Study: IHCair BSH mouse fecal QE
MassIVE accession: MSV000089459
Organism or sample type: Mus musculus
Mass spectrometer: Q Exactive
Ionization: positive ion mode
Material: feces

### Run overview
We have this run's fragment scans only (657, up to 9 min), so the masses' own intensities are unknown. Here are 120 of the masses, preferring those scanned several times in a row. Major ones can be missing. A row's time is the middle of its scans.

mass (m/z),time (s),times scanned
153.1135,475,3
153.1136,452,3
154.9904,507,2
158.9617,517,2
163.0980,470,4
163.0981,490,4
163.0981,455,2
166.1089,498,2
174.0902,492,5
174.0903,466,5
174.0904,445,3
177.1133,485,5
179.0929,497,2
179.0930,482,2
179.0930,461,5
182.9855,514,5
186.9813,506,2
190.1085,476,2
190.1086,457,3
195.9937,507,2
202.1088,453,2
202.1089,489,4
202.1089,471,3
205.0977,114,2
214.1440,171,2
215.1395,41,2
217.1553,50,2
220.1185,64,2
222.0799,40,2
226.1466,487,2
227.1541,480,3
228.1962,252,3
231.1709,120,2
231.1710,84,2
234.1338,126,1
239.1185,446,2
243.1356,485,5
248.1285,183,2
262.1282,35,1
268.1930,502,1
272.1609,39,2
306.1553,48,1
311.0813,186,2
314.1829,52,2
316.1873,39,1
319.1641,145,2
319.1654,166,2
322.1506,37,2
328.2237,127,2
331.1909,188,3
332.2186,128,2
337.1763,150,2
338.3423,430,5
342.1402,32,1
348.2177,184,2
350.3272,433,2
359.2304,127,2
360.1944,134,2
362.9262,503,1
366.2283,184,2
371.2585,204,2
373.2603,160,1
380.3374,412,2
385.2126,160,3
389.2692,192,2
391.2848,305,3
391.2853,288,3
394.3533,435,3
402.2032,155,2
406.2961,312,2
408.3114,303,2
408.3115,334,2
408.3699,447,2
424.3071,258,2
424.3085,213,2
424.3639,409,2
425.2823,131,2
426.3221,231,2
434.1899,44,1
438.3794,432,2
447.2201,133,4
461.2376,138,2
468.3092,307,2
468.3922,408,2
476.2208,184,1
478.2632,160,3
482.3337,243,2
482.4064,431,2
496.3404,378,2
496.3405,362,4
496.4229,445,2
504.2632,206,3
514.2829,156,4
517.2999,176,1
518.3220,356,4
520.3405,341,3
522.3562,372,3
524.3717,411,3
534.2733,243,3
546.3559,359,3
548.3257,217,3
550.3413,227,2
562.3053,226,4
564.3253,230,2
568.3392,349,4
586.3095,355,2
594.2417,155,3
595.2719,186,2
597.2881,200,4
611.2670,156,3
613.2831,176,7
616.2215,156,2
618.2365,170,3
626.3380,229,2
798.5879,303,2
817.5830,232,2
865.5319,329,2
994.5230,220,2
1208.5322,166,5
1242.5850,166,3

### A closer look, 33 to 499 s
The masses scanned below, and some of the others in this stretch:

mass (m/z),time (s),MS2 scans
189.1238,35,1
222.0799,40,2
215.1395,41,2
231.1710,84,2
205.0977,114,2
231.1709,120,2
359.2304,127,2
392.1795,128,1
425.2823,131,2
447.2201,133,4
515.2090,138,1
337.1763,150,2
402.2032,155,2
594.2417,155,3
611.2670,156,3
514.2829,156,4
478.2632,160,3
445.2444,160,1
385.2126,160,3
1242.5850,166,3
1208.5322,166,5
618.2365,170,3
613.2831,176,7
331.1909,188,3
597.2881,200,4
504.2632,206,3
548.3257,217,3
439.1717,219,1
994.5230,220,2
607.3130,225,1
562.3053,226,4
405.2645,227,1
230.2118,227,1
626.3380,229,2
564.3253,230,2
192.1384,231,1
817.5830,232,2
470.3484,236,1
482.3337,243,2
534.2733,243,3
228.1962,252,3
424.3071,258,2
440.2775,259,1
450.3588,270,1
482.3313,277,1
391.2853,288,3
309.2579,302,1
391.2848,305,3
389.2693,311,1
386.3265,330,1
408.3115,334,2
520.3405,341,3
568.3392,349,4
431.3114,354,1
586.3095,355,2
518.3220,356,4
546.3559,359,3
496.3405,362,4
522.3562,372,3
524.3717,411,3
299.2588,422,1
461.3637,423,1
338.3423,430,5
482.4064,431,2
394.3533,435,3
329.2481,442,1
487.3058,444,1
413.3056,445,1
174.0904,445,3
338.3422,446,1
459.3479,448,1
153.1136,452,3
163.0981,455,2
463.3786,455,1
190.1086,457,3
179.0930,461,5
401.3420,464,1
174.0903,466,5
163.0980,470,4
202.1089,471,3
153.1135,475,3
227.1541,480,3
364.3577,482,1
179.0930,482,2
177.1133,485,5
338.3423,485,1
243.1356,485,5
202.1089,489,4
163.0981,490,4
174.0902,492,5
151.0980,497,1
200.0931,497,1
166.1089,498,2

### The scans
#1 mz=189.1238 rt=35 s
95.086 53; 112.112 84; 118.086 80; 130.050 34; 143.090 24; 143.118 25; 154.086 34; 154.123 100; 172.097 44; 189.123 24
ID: Ion C8H17N2O3+, likely [M+H]+ of C8H16N2O3; structure open. (p = 0.93).
Fragment ions:
- m/z 189.123 C8H17N2O3+ precursor
- m/z 172.097 C8H14NO3+ (loss of NH3)
- m/z 154.086 C8H12NO2+ (loss of H2O + NH3)
- m/z 143.118 C7H15N2O+ (loss of CH2O2)
- m/z 130.050 C5H8NO3+ (loss of C3H9N)
- m/z 118.086 C5H12NO2+ (loss of C3H5NO)
- m/z 112.112 C7H14N+ (loss of CH3NO3)
- m/z 95.086 C7H11+ (loss of CH6N2O3)

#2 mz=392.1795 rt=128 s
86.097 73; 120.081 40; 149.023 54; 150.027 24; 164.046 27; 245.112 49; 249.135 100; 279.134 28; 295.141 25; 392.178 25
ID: By mass alone: 120.081 C8H10N+, 86.097 C5H12N+. Possible markers: 120.081 (phenylalanine immonium), 86.097 (leucine or isoleucine immonium). Candidate ion formulas, none certain: C17H27N3NaO6+ 0.12.

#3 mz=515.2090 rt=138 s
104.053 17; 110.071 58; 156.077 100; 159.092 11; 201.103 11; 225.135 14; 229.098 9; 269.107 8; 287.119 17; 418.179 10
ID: By mass alone: 159.092 C10H11N2+, 156.077 C6H10N3O2+, 110.071 C5H8N3+. Possible markers: 110.071 (histidine immonium).

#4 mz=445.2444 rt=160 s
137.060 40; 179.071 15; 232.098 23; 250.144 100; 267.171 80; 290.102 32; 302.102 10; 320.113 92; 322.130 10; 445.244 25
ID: Candidate ion formulas, none certain: C23H33N4O5+ 0.22.

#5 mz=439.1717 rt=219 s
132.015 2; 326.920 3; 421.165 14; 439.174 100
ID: Tentative composition C23H28NaO7+. A better scan would help confirm this.

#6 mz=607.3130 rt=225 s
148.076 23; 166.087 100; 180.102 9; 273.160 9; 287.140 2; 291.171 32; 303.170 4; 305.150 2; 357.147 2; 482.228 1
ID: Composition C33H43N4O7+; not identified further. (p = 0.97). Likely class: Tetrapyrroles and derivatives.
Fragment ions:
- m/z 303.170 C17H23N2O3+
- m/z 291.171 C16H23N2O3+
- m/z 273.160 C16H21N2O2+
- m/z 180.102 C10H14NO2+
- m/z 166.087 C9H12NO2+
- m/z 148.076 C9H10NO+

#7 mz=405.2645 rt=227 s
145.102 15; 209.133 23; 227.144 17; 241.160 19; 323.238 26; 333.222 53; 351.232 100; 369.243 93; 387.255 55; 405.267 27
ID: Ion C24H37O5+, likely [M+H]+ of C24H36O5; structure open. (p = 0.83). Likely class: Steroids and steroid derivatives.
Fragment ions:
- m/z 405.267 C24H37O5+ precursor
- m/z 387.255 C24H35O4+ (loss of H2O)
- m/z 369.243 C24H33O3+ (loss of 2 H2O)
- m/z 351.232 C24H31O2+ (loss of 3 H2O)
- m/z 333.222 C24H29O+
- m/z 323.238 C23H31O+
- m/z 241.160 C17H21O+ (loss of C7H16O4)
- m/z 209.133 C16H17+
- m/z 145.102 C11H13+
Ranked candidates for C24H36O5 [M+H]+:
- 12alpha-hydroxy-3,7-diketocholanic acid, CC(CCC(=O)O)C1CCC2C3C(=O)CC4CC(=O)CCC4(C)C3CC(O)C12C: 0.15
- 3alpha,12alpha-Dihydroxy-6-oxo-5beta-chol-7-en-24-oic Acid, CC(CCC(=O)O)C1CCC2C3=CC(=O)C4CC(O)CCC4(C)C3CC(O)C21C: 0.09
- 6,7-diketolithocholic acid, CC(CCC(=O)O)C1CCC2C3C(=O)C(=O)C4CC(O)CCC4(C)C3CCC12C: 0.04
- 3alpha-Hydroxy-1,7-dioxo-5beta-cholan-24-oic Acid, CC(CCC(=O)O)C1CCC2C3C(=O)CC4CC(O)CC(=O)C4(C)C3CCC12C: 0.04
- 2beta,3beta-Dihydroxy-6-oxo-5alpha-chol-7-en-24-oic acid, CC(CCC(=O)O)C1CCC2C3=CC(=O)C4CC(O)C(O)CC4(C)C3CCC21C: 0.03
- none of these: 0.65

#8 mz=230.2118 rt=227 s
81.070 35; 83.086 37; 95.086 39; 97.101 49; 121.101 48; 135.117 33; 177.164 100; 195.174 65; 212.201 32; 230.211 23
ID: Composition C13H28NO2+; not identified further. (p = 0.99). Likely class: Fatty Acyls.
Fragment ions:
- m/z 230.211 C13H28NO2+ precursor
- m/z 212.201 C13H26NO+ (loss of H2O)
- m/z 195.174 C13H23O+ (loss of H2O + NH3)
- m/z 177.164 C13H21+ (loss of 2 H2O + NH3)
- m/z 135.117 C10H15+
- m/z 121.101 C9H13+
- m/z 97.101 C7H13+ (loss of C6H15NO2)
- m/z 95.086 C7H11+
- m/z 83.086 C6H11+ (loss of C7H17NO2)
- m/z 81.070 C6H9+

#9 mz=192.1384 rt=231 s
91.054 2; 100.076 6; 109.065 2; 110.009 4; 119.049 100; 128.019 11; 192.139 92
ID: Composition C12H18NO+; not identified further. (p = 1.00). Likely class: Benzene and substituted derivatives.
Fragment ions:
- m/z 192.139 C12H18NO+ precursor
- m/z 119.049 C8H7O+ (loss of C4H11N)
- m/z 100.076 C5H10NO+ (loss of C7H8)

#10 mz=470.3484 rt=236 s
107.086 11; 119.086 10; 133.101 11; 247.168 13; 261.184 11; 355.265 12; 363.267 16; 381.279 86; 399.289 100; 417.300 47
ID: Ion C26H48NO6+, likely [M+NH4]+ of C26H44O6; structure open. (p = 0.97). Likely class: Steroids and steroid derivatives.
Fragment ions:
- m/z 417.300 C26H41O4+ (loss of 2 H2O + NH3)
- m/z 399.289 C26H39O3+
- m/z 381.279 C26H37O2+
- m/z 355.265 C24H35O2+
- m/z 133.101 C10H13+
- m/z 119.086 C9H11+
- m/z 107.086 C8H11+
Ranked candidates for C26H44O6 [M+NH4]+:
- CCC1C(O)C2C(CC(O)C3(C)C2CC(O)C3C(C)CCC(=O)O)C2(C)CCC(O)CC12: 0.10
- CCC1C(O)C2C(CC(O)C3(C)C(CCC(CO)C(=O)O)CCC23)C2(C)CCC(O)CC12: 0.03
- CCC1C(O)C2C(CC(O)C3(C)C(C(C)CC(O)C(=O)O)CCC23)C2(C)CCC(O)CC12: 0.03
- CC(O)C1C(O)C2C(CC(O)C3(C)C(C(C)CCC(=O)O)CCC23)C2(C)CCC(O)CC12 (in silico): 0.03
- none of these: 0.81

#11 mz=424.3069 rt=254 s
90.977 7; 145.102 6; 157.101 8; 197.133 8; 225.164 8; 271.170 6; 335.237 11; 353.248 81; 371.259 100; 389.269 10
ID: Composition C24H42NO5+; not identified further. (p = 1.00). Likely class: Steroids and steroid derivatives.
Fragment ions:
- m/z 389.269 C24H37O4+ (loss of H2O + NH3)
- m/z 371.259 C24H35O3+ (loss of 2 H2O + NH3)
- m/z 353.248 C24H33O2+
- m/z 335.237 C24H31O+
- m/z 225.164 C17H21+
- m/z 197.133 C15H17+
- m/z 157.101 C12H13+
- m/z 145.102 C11H13+

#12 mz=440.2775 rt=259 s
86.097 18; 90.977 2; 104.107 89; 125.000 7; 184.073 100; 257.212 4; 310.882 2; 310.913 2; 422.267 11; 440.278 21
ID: [M+H]+ of LPC 12:0, C20H42NO7P (rule-based lipid annotation). Branching and the place of the chain on the backbone are not determined.
Fragment ions:
- m/z 440.278 C20H43NO7P+ precursor
- m/z 422.267 C20H41NO6P+ (loss of H2O)
- m/z 257.212 C15H29O3+ (loss of C5H14NO4P)
- m/z 184.073 C5H15NO4P+
- m/z 125.000 C2H6O4P+
- m/z 104.107 C5H14NO+
- m/z 86.097 C5H12N+

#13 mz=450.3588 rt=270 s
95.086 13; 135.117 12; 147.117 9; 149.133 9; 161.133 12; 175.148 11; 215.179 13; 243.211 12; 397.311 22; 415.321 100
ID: Composition C27H48NO4+; not identified further. (p = 0.99). Likely class: Steroids and steroid derivatives.
Fragment ions:
- m/z 415.321 C27H43O3+ (loss of H2O + NH3)
- m/z 397.311 C27H41O2+ (loss of 2 H2O + NH3)
- m/z 243.211 C18H27+
- m/z 215.179 C16H23+
- m/z 175.148 C13H19+
- m/z 161.133 C12H17+
- m/z 149.133 C11H17+
- m/z 147.117 C11H15+
- m/z 135.117 C10H15+
- m/z 95.086 C7H11+

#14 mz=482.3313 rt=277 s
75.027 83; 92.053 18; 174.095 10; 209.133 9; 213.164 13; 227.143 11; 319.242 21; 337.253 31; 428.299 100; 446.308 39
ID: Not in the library, but it fragments like Met-CA (CSCCC(NC(=O)CCC(C)C1CCC2C3C(O)CC4CC(O)CCC4(C)C3CC(O)C12C)C(=O)O) offset by -58.0055 = -C2H2O2. 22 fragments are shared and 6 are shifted. Formula C27H47NO4S, [M+H]+. The formula is firmer than the structure.
Fragment ions:
- m/z 446.308 C27H44NO2S+ (loss of 2 H2O)
- m/z 428.299 C27H42NOS+ (loss of 3 H2O)
- m/z 337.253 C24H33O+
- m/z 319.242 C24H31+
- m/z 227.143 C16H19O+
- m/z 213.164 C16H21+
- m/z 209.133 C16H17+
- m/z 174.095 C8H16NOS+
- m/z 92.053 C3H10NS+
- m/z 75.027 C3H7S+

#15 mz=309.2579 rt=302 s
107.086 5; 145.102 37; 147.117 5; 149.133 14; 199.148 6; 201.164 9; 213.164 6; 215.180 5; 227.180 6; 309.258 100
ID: Composition C23H33+; not identified further. May be an in-source fragment. (p = 0.96).
Fragment ions:
- m/z 309.258 C23H33+ precursor
- m/z 227.180 C17H23+ (loss of C6H10)
- m/z 215.180 C16H23+ (loss of C7H10)
- m/z 213.164 C16H21+ (loss of C7H12)
- m/z 201.164 C15H21+ (loss of C8H12)
- m/z 199.148 C15H19+ (loss of C8H14)
- m/z 149.133 C11H17+ (loss of C12H16)
- m/z 147.117 C11H15+ (loss of C12H18)
- m/z 145.102 C11H13+ (loss of C12H20)
- m/z 107.086 C8H11+

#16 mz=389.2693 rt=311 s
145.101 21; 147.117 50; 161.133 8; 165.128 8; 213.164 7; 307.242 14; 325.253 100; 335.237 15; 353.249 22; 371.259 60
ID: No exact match. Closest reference: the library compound, CC(CCC(=O)OCC=CCO)C1CCC2C3C(O)CC4CC(O)CCC4(C)C3CC(=O)C12C ([M+H]+ 477.3211), shifted by -88.0524 (-C4H8O2). 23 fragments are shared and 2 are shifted. So [M+H]+ of C24H36O4. The link is tentative.
Fragment ions:
- m/z 371.259 C24H35O3+ (loss of H2O)
- m/z 353.249 C24H33O2+ (loss of 2 H2O)
- m/z 335.237 C24H31O+ (loss of 3 H2O)
- m/z 325.253 C23H33O+ (loss of CH2O2 + H2O)
- m/z 307.242 C23H31+
- m/z 213.164 C16H21+ (loss of C8H16O4)
- m/z 161.133 C12H17+
- m/z 147.117 C11H15+
- m/z 145.101 C11H13+

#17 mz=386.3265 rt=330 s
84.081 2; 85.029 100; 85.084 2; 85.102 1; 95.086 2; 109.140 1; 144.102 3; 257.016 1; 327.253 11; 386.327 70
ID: Level 3: CAR 15:0 | C22H43NO4 | [M+H]+.
Fragment ions:
- m/z 386.327 C22H44NO4+ precursor
- m/z 327.253 C19H35O4+ (loss of C3H9N)
- m/z 85.029 C4H5O2+

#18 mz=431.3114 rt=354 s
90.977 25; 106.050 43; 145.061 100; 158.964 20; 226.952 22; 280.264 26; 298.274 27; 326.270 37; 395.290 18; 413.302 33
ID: Ion C22H43N2O6+, likely [M+H]+ of C22H42N2O6; structure open. (p = 0.99). Likely class: Carboxylic acids and derivatives.
Fragment ions:
- m/z 413.302 C22H41N2O5+ (loss of H2O)
- m/z 395.290 C22H39N2O4+ (loss of 2 H2O)
- m/z 326.270 C19H36NO3+ (loss of C3H7NO3)
- m/z 298.274 C18H36NO2+ (loss of C4H7NO4)
- m/z 280.264 C18H34NO+ (loss of C4H9NO5)
- m/z 145.061 C5H9N2O3+
- m/z 106.050 C3H8NO3+

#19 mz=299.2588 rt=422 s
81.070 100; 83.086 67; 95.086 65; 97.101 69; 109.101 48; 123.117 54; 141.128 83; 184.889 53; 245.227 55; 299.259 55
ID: Level 3: related to FA 18:2, with +H2O (+18.0106 Da). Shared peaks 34, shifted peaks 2. That gives C18H35O3+. Suggests water added: a hydrated form, or a less dehydrated ion of the same compound. Treat the relationship as a lead only.
Fragment ions:
- m/z 299.259 C18H35O3+ precursor
- m/z 245.227 C18H29+ (loss of 3 H2O)
- m/z 141.128 C9H17O+ (loss of C9H18O2)
- m/z 123.117 C9H15+ (loss of C9H20O3)
- m/z 109.101 C8H13+ (loss of C10H22O3)
- m/z 97.101 C7H13+
- m/z 95.086 C7H11+
- m/z 83.086 C6H11+
- m/z 81.070 C6H9+

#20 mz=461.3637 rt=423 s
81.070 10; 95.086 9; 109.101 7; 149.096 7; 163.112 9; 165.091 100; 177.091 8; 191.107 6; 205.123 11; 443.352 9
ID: Composition C29H49O4+; not identified further. (p = 1.00). Likely class: Prenol lipids.
Fragment ions:
- m/z 443.352 C29H47O3+ (loss of H2O)
- m/z 205.123 C13H17O2+
- m/z 191.107 C12H15O2+
- m/z 177.091 C11H13O2+
- m/z 165.091 C10H13O2+
- m/z 163.112 C11H15O+
- m/z 149.096 C10H13O+
- m/z 109.101 C8H13+
- m/z 95.086 C7H11+
- m/z 81.070 C6H9+

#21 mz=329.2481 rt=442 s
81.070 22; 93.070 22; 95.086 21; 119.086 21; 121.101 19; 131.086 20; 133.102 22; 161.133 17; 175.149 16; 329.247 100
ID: Composition C22H33O2+; not identified further. (p = 1.00). Likely class: Fatty Acyls.
Fragment ions:
- m/z 329.247 C22H33O2+ precursor
- m/z 175.149 C13H19+ (loss of C9H14O2)
- m/z 161.133 C12H17+ (loss of C10H16O2)
- m/z 133.102 C10H13+ (loss of C12H20O2)
- m/z 131.086 C10H11+ (loss of C12H22O2)
- m/z 121.101 C9H13+
- m/z 119.086 C9H11+
- m/z 95.086 C7H11+
- m/z 93.070 C7H9+
- m/z 81.070 C6H9+

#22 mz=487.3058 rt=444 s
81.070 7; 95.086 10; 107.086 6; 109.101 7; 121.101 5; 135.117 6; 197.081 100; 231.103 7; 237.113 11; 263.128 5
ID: Composition C29H43O6+; not identified further. (p = 1.00). Likely class: Prenol lipids.
Fragment ions:
- m/z 263.128 C15H19O4+
- m/z 237.113 C13H17O4+
- m/z 231.103 C14H15O3+
- m/z 197.081 C10H13O4+
- m/z 135.117 C10H15+
- m/z 121.101 C9H13+
- m/z 109.101 C8H13+
- m/z 107.086 C8H11+
- m/z 95.086 C7H11+
- m/z 81.070 C6H9+

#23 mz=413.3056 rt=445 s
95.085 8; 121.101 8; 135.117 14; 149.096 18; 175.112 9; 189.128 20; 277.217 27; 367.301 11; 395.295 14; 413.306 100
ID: Ion C27H41O3+, likely [M+H]+ of C27H40O3; structure open. (p = 0.92). Likely class: Steroids and steroid derivatives.
Fragment ions:
- m/z 413.306 C27H41O3+ precursor
- m/z 395.295 C27H39O2+ (loss of H2O)
- m/z 367.301 C26H39O+ (loss of CH2O2)
- m/z 277.217 C18H29O2+ (loss of C9H12O)
- m/z 189.128 C13H17O+
- m/z 175.112 C12H15O+
- m/z 149.096 C10H13O+
- m/z 135.117 C10H15+
- m/z 121.101 C9H13+
- m/z 95.085 C7H11+
Ranked candidates for C27H40O3 [M+H]+:
- CC(CCCC(C)C1CCC2C3C=CC4=CC(=O)CCC4(C)C3CCC12C)C(=O)O (in silico): 0.15
- COC(=O)CCCCC(C)C1CCC2C3C=CC4=CC(=O)CCC4(C)C3CCC12C: 0.04
- none of these: 0.81

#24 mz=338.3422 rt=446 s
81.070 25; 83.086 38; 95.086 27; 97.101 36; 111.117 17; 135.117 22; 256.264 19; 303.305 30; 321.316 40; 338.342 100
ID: Ion C22H44NO+, likely [M+H]+ of C22H43NO; structure open. (p = 0.97). Likely class: Fatty Acyls.
Fragment ions:
- m/z 338.342 C22H44NO+ precursor
- m/z 321.316 C22H41O+ (loss of NH3)
- m/z 303.305 C22H39+ (loss of H2O + NH3)
- m/z 256.264 C16H34NO+ (loss of C6H10)
- m/z 135.117 C10H15+
- m/z 111.117 C8H15+
- m/z 97.101 C7H13+
- m/z 95.086 C7H11+
- m/z 83.086 C6H11+
- m/z 81.070 C6H9+

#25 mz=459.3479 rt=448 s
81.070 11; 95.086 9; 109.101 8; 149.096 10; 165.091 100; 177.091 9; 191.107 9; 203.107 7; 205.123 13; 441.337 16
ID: Composition C29H47O4+; not identified further. (p = 1.00). Likely class: Prenol lipids.
Fragment ions:
- m/z 441.337 C29H45O3+ (loss of H2O)
- m/z 205.123 C13H17O2+
- m/z 203.107 C13H15O2+
- m/z 191.107 C12H15O2+
- m/z 177.091 C11H13O2+
- m/z 165.091 C10H13O2+
- m/z 149.096 C10H13O+
- m/z 109.101 C8H13+
- m/z 95.086 C7H11+
- m/z 81.070 C6H9+

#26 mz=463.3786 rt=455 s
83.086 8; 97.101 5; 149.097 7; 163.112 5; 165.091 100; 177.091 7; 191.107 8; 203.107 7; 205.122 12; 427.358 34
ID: Ion C29H51O4+, likely [M+H]+ of C29H50O4; structure open. (p = 0.97). Likely class: Prenol lipids.
Fragment ions:
- m/z 427.358 C29H47O2+ (loss of 2 H2O)
- m/z 205.122 C13H17O2+
- m/z 203.107 C13H15O2+
- m/z 191.107 C12H15O2+
- m/z 177.091 C11H13O2+
- m/z 165.091 C10H13O2+
- m/z 163.112 C11H15O+
- m/z 149.097 C10H13O+
- m/z 97.101 C7H13+
- m/z 83.086 C6H11+
Ranked candidates for C29H50O4 [M+H]+:
- Cc1c(C)c2c(c(C)c1O)CCC(C)(CCCC(C)CCCC(C)(O)CCCC(C)(C)O)O2: 0.24
- Cc1c(C)c2c(c(C)c1O)CCC(C)(CCCC(C)CC(O)CC(C)CCCC(C)(C)O)O2: 0.09
- none of these: 0.67

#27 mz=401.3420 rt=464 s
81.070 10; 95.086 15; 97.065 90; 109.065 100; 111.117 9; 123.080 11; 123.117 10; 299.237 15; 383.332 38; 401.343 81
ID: Composition C27H45O2+; not identified further. (p = 1.00). Likely class: Steroids and steroid derivatives.
Fragment ions:
- m/z 401.343 C27H45O2+ precursor
- m/z 383.332 C27H43O+ (loss of H2O)
- m/z 299.237 C21H31O+ (loss of C6H14O)
- m/z 123.117 C9H15+
- m/z 123.080 C8H11O+
- m/z 111.117 C8H15+
- m/z 109.065 C7H9O+
- m/z 97.065 C6H9O+
- m/z 95.086 C7H11+
- m/z 81.070 C6H9+

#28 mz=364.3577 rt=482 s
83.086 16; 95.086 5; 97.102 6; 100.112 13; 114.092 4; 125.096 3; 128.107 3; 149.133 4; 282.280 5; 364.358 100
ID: Ion C24H46NO+, likely [M+H]+ of C24H45NO; structure open. (p = 0.86).
Fragment ions:
- m/z 364.358 C24H46NO+ precursor
- m/z 282.280 C18H36NO+ (loss of C6H10)
- m/z 149.133 C11H17+
- m/z 128.107 C7H14NO+
- m/z 125.096 C8H13O+
- m/z 114.092 C6H12NO+
- m/z 100.112 C6H14N+
- m/z 97.102 C7H13+
- m/z 95.086 C7H11+
- m/z 83.086 C6H11+

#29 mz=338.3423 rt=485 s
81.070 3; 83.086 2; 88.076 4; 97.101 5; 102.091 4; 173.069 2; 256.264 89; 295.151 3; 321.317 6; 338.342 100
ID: Ion C22H44NO+, likely [M+H]+ of C22H43NO; structure open. (p = 0.74).
Fragment ions:
- m/z 338.342 C22H44NO+ precursor
- m/z 321.317 C22H41O+ (loss of NH3)
- m/z 256.264 C16H34NO+ (loss of C6H10)
- m/z 102.091 C5H12NO+
- m/z 97.101 C7H13+
- m/z 88.076 C4H10NO+
Ranked candidates for C22H43NO [M+H]+:
- N-cyclohexylhexadecanamide, CCCCCCCCCCCCCCCC(=O)NC1CCCCC1: 0.11
- none of these: 0.89

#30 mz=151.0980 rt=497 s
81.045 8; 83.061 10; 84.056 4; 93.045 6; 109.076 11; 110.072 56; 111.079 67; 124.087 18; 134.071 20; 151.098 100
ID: Composition C7H11N4+; not identified further. (p = 0.99).
Fragment ions:
- m/z 151.098 C7H11N4+ precursor
- m/z 134.071 C7H8N3+ (loss of NH3)
- m/z 124.087 C6H10N3+ (loss of HCN)
- m/z 110.072 C5H8N3+ (loss of C2H3N)
- m/z 109.076 C6H9N2+ (loss of CH2N2)
- m/z 93.045 C5H5N2+ (loss of C2H6N2)
- m/z 84.056 C3H6N3+ (loss of C4H5N)
- m/z 83.061 C4H7N2+ (loss of C3H4N2)
- m/z 81.045 C4H5N2+ (loss of C3H6N2)

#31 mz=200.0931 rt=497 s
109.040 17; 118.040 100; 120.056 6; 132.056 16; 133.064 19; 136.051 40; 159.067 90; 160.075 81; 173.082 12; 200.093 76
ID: Composition C10H10N5+; not identified further. (p = 0.93).
Fragment ions:
- m/z 200.093 C10H10N5+ precursor
- m/z 173.082 C9H9N4+ (loss of HCN)
- m/z 160.075 C8H8N4+•
- m/z 159.067 C8H7N4+ (loss of C2H3N)
- m/z 133.064 C7H7N3+•
- m/z 132.056 C7H6N3+ (loss of C3H4N2)
- m/z 120.056 C6H6N3+ (loss of C4H4N2)
- m/z 118.040 C6H4N3+ (loss of C4H6N2)

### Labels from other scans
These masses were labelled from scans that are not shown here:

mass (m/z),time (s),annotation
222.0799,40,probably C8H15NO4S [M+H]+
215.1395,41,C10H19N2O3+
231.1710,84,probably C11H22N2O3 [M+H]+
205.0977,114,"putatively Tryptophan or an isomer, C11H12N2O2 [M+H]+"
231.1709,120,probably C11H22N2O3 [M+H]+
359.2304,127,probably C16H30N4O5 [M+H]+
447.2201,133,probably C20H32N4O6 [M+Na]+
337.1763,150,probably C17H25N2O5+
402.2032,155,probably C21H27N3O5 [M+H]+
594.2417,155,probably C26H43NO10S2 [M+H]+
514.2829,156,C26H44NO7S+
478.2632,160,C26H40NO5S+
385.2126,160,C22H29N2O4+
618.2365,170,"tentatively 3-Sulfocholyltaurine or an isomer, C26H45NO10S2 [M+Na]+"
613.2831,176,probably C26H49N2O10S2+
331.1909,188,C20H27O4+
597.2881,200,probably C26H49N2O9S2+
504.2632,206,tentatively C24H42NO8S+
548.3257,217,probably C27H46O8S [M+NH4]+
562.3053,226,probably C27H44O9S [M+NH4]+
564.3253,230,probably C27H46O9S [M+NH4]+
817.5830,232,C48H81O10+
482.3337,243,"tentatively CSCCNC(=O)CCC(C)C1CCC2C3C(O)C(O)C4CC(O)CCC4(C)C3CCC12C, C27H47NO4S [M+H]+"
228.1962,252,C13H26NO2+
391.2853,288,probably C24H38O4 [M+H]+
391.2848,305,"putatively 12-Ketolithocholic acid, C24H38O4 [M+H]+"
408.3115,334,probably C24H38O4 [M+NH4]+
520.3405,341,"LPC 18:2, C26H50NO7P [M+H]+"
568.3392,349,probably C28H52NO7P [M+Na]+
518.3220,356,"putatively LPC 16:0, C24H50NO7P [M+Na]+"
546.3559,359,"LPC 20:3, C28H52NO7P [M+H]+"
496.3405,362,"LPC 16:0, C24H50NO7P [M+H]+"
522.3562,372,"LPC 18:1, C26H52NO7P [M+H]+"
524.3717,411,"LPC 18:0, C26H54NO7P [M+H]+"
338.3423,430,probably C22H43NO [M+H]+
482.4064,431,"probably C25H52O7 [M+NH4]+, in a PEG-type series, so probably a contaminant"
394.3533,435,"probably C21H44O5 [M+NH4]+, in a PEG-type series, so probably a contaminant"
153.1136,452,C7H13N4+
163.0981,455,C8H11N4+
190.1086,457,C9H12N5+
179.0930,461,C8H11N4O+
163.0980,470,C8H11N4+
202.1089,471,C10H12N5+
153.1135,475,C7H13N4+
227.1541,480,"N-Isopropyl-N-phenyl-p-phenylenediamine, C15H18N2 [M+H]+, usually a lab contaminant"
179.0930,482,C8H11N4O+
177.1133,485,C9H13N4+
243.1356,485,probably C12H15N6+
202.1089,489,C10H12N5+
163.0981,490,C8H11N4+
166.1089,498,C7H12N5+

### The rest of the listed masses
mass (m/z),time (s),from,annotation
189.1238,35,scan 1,probably C8H16N2O3 [M+H]+
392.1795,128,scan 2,unassigned
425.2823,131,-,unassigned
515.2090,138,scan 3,unassigned
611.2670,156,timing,probably [M+NH4]+ of the molecule that gives 594.2417 (C26H43NO10S2)
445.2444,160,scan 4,unassigned
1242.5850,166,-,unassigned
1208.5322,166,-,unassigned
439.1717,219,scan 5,tentatively C23H28NaO7+
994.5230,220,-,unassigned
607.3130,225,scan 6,C33H43N4O7+
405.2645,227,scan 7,probably C24H36O5 [M+H]+
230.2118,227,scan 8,C13H28NO2+
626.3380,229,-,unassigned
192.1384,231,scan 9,C12H18NO+
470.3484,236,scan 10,probably C26H44O6 [M+NH4]+
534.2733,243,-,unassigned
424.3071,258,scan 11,C24H42NO5+
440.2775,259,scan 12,"LPC 12:0, C20H42NO7P [M+H]+"
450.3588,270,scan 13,C27H48NO4+
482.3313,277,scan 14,probably C27H47NO4S [M+H]+
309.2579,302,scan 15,probably C23H33+
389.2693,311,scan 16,probably C24H36O4 [M+H]+
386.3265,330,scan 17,"CAR 15:0, C22H43NO4 [M+H]+"
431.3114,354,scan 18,probably C22H42N2O6 [M+H]+
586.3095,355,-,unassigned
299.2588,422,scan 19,C18H35O3+
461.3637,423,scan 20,C29H49O4+
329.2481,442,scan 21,C22H33O2+
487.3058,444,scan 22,C29H43O6+
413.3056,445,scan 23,probably C27H40O3 [M+H]+
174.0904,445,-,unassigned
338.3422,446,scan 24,probably C22H43NO [M+H]+
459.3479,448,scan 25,C29H47O4+
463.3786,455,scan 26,probably C29H50O4 [M+H]+
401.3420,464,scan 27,C27H45O2+
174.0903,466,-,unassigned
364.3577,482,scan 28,probably C24H45NO [M+H]+
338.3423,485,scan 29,probably C22H43NO [M+H]+
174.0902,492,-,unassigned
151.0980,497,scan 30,C7H11N4+
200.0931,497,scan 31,C10H10N5+

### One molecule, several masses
- At 155 s, 2 masses probably come from one molecule, C26H43NO10S2: 594.2417 [M+H]+ and 611.2670 [M+NH4]+.